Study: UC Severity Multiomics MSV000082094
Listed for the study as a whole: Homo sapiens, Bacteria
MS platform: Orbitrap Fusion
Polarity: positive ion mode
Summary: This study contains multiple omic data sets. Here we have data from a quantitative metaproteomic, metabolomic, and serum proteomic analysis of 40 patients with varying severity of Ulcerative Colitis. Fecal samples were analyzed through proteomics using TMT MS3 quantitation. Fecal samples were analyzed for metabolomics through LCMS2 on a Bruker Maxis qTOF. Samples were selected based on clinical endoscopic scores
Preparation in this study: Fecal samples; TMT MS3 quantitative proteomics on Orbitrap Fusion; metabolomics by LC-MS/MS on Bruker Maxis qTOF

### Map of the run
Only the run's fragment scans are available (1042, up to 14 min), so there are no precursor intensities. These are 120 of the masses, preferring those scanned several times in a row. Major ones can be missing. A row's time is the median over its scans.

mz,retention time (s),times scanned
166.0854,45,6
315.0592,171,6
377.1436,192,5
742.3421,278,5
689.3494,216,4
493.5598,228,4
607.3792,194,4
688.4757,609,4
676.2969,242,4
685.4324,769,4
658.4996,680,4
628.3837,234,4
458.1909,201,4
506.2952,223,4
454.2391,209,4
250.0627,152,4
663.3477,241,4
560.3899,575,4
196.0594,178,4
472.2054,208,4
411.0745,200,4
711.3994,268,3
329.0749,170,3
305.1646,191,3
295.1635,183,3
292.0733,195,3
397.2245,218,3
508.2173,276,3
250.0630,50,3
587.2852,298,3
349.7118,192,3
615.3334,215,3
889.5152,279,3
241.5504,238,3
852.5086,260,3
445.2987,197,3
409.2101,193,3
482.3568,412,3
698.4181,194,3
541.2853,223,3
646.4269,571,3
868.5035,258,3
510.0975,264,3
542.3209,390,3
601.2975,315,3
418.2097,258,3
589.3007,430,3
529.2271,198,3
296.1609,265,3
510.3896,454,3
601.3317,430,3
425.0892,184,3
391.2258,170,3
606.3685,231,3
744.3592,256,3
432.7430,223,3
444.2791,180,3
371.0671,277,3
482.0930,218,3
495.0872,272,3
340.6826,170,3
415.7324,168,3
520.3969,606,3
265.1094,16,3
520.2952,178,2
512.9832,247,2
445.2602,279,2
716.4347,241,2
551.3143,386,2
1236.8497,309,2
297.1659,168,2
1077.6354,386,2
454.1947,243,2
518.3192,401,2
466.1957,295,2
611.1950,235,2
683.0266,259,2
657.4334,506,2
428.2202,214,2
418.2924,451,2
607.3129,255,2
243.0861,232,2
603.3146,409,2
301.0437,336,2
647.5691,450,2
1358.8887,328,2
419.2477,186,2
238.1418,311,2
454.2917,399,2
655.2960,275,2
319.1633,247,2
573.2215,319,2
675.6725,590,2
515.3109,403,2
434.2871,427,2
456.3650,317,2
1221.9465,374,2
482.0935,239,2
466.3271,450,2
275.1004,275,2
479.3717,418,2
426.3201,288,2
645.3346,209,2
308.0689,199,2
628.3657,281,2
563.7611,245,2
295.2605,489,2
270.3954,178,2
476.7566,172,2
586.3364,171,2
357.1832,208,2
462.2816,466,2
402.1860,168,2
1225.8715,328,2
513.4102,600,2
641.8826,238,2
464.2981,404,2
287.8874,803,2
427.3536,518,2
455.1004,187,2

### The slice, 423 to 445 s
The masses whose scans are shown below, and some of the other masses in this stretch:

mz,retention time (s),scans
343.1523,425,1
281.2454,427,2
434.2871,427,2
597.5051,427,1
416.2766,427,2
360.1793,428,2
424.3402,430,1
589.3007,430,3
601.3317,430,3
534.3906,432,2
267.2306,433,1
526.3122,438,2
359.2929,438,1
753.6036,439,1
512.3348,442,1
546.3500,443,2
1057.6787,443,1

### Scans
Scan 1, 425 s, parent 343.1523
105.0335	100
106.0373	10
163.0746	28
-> Tentatively Di(propylene glycol) dibenzoate, CC(COCC(C)OC(=O)c1ccccc1)OC(=O)c1ccccc1 (C20H22O5, [M+H]+). Class: Benzene and substituted derivatives.
Chance of each structure for C20H22O5 [M+H]+: 58% Di(propylene glycol) dibenzoate, CC(COCC(C)OC(=O)c1ccccc1)OC(=O)c1ccccc1; 11% 2-(2-benzoyloxypropoxy)propyl benzoate, CC(COC(=O)c1ccccc1)OCC(C)OC(=O)c1ccccc1; 10% 3-(3-benzoyloxypropoxy)propyl benzoate, O=C(OCCCOCCCOC(=O)c1ccccc1)c1ccccc1; 9% 2-(1-benzoyloxypropan-2-yloxy)propyl benzoate, CC(COC(=O)c1ccccc1)OC(C)COC(=O)c1ccccc1; 12% something else
Peaks: 105.0335 C7H5O+; 163.0746 C10H11O2+

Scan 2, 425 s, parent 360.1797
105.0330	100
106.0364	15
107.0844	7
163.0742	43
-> Comes out with scan 1, and together they fit one molecule, C20H22O5, as [M+H]+ there and [M+NH4]+ here. The ion is then C20H26NO5+.
Chance of each structure for C20H22O5 [M+NH4]+: 29% Di(propylene glycol) dibenzoate, CC(COCC(C)OC(=O)c1ccccc1)OC(=O)c1ccccc1; 19% 2-(2-benzoyloxypropoxy)propyl benzoate, CC(COC(=O)c1ccccc1)OCC(C)OC(=O)c1ccccc1; 6% 2-(1-benzoyloxypropan-2-yloxy)propyl benzoate, CC(COC(=O)c1ccccc1)OC(C)COC(=O)c1ccccc1; 4% 3-(3-benzoyloxypropoxy)propyl benzoate, O=C(OCCCOCCCOC(=O)c1ccccc1)c1ccccc1; 42% something else
Peaks: 105.0330 C7H5O+; 107.0844 C8H11+; 163.0742 C10H11O2+

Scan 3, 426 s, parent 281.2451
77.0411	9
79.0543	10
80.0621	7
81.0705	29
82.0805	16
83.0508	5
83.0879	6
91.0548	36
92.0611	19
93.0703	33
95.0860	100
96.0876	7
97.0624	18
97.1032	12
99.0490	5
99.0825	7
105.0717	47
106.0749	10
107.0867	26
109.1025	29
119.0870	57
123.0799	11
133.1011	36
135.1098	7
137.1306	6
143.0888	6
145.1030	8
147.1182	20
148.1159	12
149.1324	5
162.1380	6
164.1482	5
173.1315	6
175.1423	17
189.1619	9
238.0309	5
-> Ion formula C18H33O2+; adduct and structure open.
Peaks: 79.0543 C6H7+; 81.0705 C6H9+; 91.0548 C7H7+; 92.0611 C7H8+•; 93.0703 C7H9+; 95.0860 C7H11+; 123.0799 C8H11O+; 133.1011 C10H13+; 149.1324 C11H17+

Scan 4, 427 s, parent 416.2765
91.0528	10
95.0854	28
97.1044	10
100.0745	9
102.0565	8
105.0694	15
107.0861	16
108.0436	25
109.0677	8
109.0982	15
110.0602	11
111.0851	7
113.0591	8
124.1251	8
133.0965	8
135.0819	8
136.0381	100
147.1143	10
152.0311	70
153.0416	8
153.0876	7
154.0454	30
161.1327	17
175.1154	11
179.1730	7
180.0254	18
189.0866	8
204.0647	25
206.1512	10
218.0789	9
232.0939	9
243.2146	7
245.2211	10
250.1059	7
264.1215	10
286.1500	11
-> Ion formula C25H38NO4+; adduct and structure open. Another ion of the same compound would help confirm this.
Peaks: 91.0528 C7H7+; 95.0854 C7H11+; 100.0745 C5H10NO+; 105.0694 C8H9+; 107.0861 C8H11+; 108.0436 C6H6NO+; 110.0602 C6H8NO+; 113.0591 C6H9O2+; 136.0381 C7H6NO2+; 161.1327 C12H17+; 204.0647 C11H10NO3+; 218.0789 C12H12NO3+; 250.1059 C13H16NO4+; 264.1215 C14H18NO4+

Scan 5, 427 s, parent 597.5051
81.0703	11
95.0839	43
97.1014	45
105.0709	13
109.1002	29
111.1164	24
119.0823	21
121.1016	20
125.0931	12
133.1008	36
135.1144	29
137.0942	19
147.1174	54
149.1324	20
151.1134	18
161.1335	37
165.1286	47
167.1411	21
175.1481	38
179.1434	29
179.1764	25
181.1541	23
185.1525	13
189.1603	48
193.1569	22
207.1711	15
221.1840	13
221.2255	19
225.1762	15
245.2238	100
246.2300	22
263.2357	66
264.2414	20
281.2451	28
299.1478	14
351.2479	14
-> Ion formula C36H69O6+; adduct and structure open. Class: Fatty Acyls.
Peaks: 81.0703 C6H9+; 97.1014 C7H13+; 109.1002 C8H13+; 111.1164 C8H15+; 121.1016 C9H13+; 133.1008 C10H13+; 147.1174 C11H15+; 149.1324 C11H17+; 175.1481 C13H19+; 179.1434 C12H19O+; 185.1525 C11H21O2+; 193.1569 C13H21O+; 221.2255 C16H29+; 245.2238 C18H29+; 263.2357 C18H31O+; 281.2451 C18H33O2+

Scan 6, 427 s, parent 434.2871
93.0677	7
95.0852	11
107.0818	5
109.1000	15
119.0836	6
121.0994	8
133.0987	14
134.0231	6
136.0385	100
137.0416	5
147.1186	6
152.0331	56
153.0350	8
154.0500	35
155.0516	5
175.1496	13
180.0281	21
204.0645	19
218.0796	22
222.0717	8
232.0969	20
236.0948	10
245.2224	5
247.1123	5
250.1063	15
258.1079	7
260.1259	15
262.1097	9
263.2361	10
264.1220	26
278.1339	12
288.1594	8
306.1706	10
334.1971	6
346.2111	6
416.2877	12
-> Ion C25H40NO5+, likely [M+H]+ of C25H39NO5; structure open. Class: Benzene and substituted derivatives.
Peaks: 95.0852 C7H11+; 109.1000 C8H13+; 134.0231 C7H4NO2+; 136.0385 C7H6NO2+; 152.0331 C7H6NO3+; 154.0500 C7H8NO3+; 180.0281 C8H6NO4+; 204.0645 C11H10NO3+; 218.0796 C12H12NO3+; 232.0969 C13H14NO3+; 250.1063 C13H16NO4+; 260.1259 C15H18NO3+; 263.2361 C18H31O+; 264.1220 C14H18NO4+; 288.1594 C17H22NO3+; 306.1706 C17H24NO4+

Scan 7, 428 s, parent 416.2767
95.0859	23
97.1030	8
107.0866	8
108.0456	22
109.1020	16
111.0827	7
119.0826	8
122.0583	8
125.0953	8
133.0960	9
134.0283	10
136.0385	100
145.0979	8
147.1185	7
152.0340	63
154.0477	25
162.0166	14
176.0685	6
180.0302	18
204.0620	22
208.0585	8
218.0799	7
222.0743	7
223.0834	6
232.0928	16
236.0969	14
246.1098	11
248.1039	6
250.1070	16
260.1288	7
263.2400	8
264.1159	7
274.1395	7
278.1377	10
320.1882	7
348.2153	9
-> Small ions: 133.0960 C5H13N2O2+, 109.1020 C8H13+, 95.0859 C7H11+.

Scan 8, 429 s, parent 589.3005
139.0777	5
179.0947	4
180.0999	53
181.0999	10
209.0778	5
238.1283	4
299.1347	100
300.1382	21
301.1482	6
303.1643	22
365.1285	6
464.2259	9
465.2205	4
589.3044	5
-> Tentatively C=CC1=C(C)C(Cc2[nH]c(Cc3[nH]c(C=C4NC(=O)C(C)=C4CC)c(C)c3CCC(=O)O)c(CCC(=O)O)c2C)NC1=O or a related isomer (C33H40N4O6, [M+H]+). Class: Tetrapyrroles and derivatives.
Peaks: 181.0999 C14H13+; 209.0778 C6H13N2O6+; 238.1283 C9H20NO6+; 299.1347 C12H19N4O5+; 301.1482 C12H21N4O5+; 303.1643 C12H23N4O5+; 589.3044 C33H41N4O6+ (precursor)

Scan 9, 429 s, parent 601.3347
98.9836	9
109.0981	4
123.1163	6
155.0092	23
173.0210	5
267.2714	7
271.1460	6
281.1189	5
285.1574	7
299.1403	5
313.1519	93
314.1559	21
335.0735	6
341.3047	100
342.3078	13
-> Likely the lipid LPI 18:0 (C27H53O12P, [M+H]+).

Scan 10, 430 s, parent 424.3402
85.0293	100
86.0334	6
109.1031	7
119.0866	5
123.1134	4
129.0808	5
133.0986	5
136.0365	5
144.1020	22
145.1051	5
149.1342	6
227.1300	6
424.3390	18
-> Ion formula probably C25H46NO4+. This scan alone may not settle the call.
Peaks: 85.0293 C4H5O2+; 144.1020 C7H14NO2+; 424.3390 C25H46NO4+ (precursor)

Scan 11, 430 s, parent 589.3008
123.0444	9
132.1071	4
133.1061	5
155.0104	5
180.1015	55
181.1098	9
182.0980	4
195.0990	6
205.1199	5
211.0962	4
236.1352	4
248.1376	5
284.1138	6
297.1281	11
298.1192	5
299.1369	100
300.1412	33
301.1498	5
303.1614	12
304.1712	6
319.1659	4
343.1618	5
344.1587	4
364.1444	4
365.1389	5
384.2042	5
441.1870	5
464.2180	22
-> Ion C33H41N4O6+, likely [M+H]+ of C33H40N4O6; structure open. Class: Tetrapyrroles and derivatives.
Peaks: 123.0444 C7H7O2+; 180.1015 C10H14NO2+; 248.1376 C13H18N3O2+; 284.1138 C13H18NO6+; 297.1281 C22H17O+; 299.1369 C17H19N2O3+; 301.1498 C12H21N4O5+; 304.1712 C21H22NO+; 344.1587 C18H22N3O4+; 365.1389 C22H21O5+; 384.2042 C25H26N3O+

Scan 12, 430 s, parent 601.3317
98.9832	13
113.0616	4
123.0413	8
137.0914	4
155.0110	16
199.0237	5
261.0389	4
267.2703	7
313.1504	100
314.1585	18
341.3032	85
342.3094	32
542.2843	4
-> Likely the lipid LPI 18:0 (C27H53O12P, [M+H]+).
Peaks: 98.9832 H4O4P+; 155.0110 C3H8O5P+; 199.0237 C8H7O6+; 261.0389 C13H9O6+; 313.1504 C12H25O9+; 341.3032 C21H41O3+

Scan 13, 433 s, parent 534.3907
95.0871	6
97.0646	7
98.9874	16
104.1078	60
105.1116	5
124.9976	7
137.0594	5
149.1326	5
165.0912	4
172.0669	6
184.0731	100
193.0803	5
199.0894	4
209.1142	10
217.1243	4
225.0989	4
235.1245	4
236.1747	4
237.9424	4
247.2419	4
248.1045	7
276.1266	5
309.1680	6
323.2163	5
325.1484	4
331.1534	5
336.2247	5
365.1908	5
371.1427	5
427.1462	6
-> Ion C28H57NO6P+, likely [M+H]+ of C28H56NO6P; structure open. Class: Glycerophospholipids.
Peaks: 97.0646 C6H9O+; 104.1078 C5H14NO+; 137.0594 C8H9O2+; 149.1326 C11H17+; 165.0912 C10H13O2+; 184.0731 C5H15NO4P+; 247.2419 C18H31+

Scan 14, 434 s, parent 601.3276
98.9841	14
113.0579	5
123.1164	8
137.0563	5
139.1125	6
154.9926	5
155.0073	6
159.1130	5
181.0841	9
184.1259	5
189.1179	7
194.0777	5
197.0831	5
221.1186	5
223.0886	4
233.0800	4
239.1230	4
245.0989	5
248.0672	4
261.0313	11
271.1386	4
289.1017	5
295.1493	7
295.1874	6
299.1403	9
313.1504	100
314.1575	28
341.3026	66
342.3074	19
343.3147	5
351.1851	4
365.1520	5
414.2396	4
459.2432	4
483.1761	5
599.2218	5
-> Tentatively the lipid LPI 18:0 (C27H53O12P, [M+H]+). This scan alone may not settle the call.
Peaks: 98.9841 H4O4P+; 123.1164 C9H15+; 139.1125 C9H15O+; 181.0841 C10H13O3+; 233.0800 C13H13O4+; 271.1386 C10H23O8+; 295.1493 C23H19+; 295.1874 C17H27O4+; 313.1504 C12H25O9+; 341.3026 C21H41O3+

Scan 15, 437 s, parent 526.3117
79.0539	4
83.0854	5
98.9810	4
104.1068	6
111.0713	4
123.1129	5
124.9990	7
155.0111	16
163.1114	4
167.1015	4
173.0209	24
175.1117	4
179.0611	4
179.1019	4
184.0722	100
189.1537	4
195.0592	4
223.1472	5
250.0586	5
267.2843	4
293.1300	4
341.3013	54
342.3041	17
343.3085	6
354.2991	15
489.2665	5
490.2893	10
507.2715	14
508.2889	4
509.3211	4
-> Ion formula probably C24H49NO9P+. Class: Glycerophospholipids.
Peaks: 79.0539 C6H7+; 83.0854 C6H11+; 104.1068 C5H14NO+; 124.9990 C2H6O4P+; 163.1114 C11H15O+; 173.0209 C3H10O6P+; 175.1117 C12H15O+; 184.0722 C5H15NO4P+; 223.1472 C17H19+; 354.2991 C21H40NO3+; 490.2893 C24H45NO7P+ (2 H2O lost)

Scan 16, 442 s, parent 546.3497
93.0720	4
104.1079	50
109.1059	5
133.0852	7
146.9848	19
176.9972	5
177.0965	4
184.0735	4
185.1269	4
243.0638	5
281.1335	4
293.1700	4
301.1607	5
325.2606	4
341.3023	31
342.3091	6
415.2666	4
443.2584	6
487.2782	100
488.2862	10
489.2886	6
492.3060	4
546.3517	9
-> Level 3: C26H54NO7P | [M+Na]+ | LPC 18:0 or isomer. Branching and the place of the chain on the backbone are not determined. Belongs to lysophosphatidylcholine.
Peaks: 104.1079 C5H14NO+; 146.9848 C4H4O4P+; 341.3023 C21H41O3+; 487.2782 C23H45NaO7P+ (C3H9N lost); 546.3517 C26H54NNaO7P+ (precursor)

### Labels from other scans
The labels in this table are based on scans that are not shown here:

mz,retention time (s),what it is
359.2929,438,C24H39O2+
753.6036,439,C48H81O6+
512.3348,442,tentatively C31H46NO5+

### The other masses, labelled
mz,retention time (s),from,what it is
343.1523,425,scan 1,"tentatively Di(propylene glycol) dibenzoate, C20H22O5 [M+H]+, usually a lab contaminant"
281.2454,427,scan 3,C18H33O2+
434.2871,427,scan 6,probably C25H39NO5 [M+H]+
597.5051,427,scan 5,C36H69O6+
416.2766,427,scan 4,probably C25H38NO4+
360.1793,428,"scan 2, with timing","probably [M+NH4]+ of the molecule that gives 343.1523 (tentatively Di(propylene glycol) dibenzoate), usually a lab contaminant"
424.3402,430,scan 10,tentatively C25H46NO4+
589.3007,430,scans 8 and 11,"tentatively C=CC1=C(C)C(Cc2[nH]c(Cc3[nH]c(C=C4NC(=O)C(C)=C4CC)c(C)c3CCC(=O)O)c(CCC(=O)O)c2C)NC1=O or an isomer, C33H40N4O6 [M+H]+"
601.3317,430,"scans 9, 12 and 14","likely LPI 18:0, C27H53O12P [M+H]+"
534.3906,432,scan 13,probably C28H56NO6P [M+H]+
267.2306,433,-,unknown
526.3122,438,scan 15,tentatively C24H49NO9P+
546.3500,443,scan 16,"tentatively LPC 18:0 or an isomer, C26H54NO7P [M+Na]+"
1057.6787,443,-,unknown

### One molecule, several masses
- At 425 s, 2 masses probably come from one molecule, tentatively Di(propylene glycol) dibenzoate (C20H22O5), usually a lab contaminant: 343.1523 [M+H]+ and 360.1793 [M+NH4]+.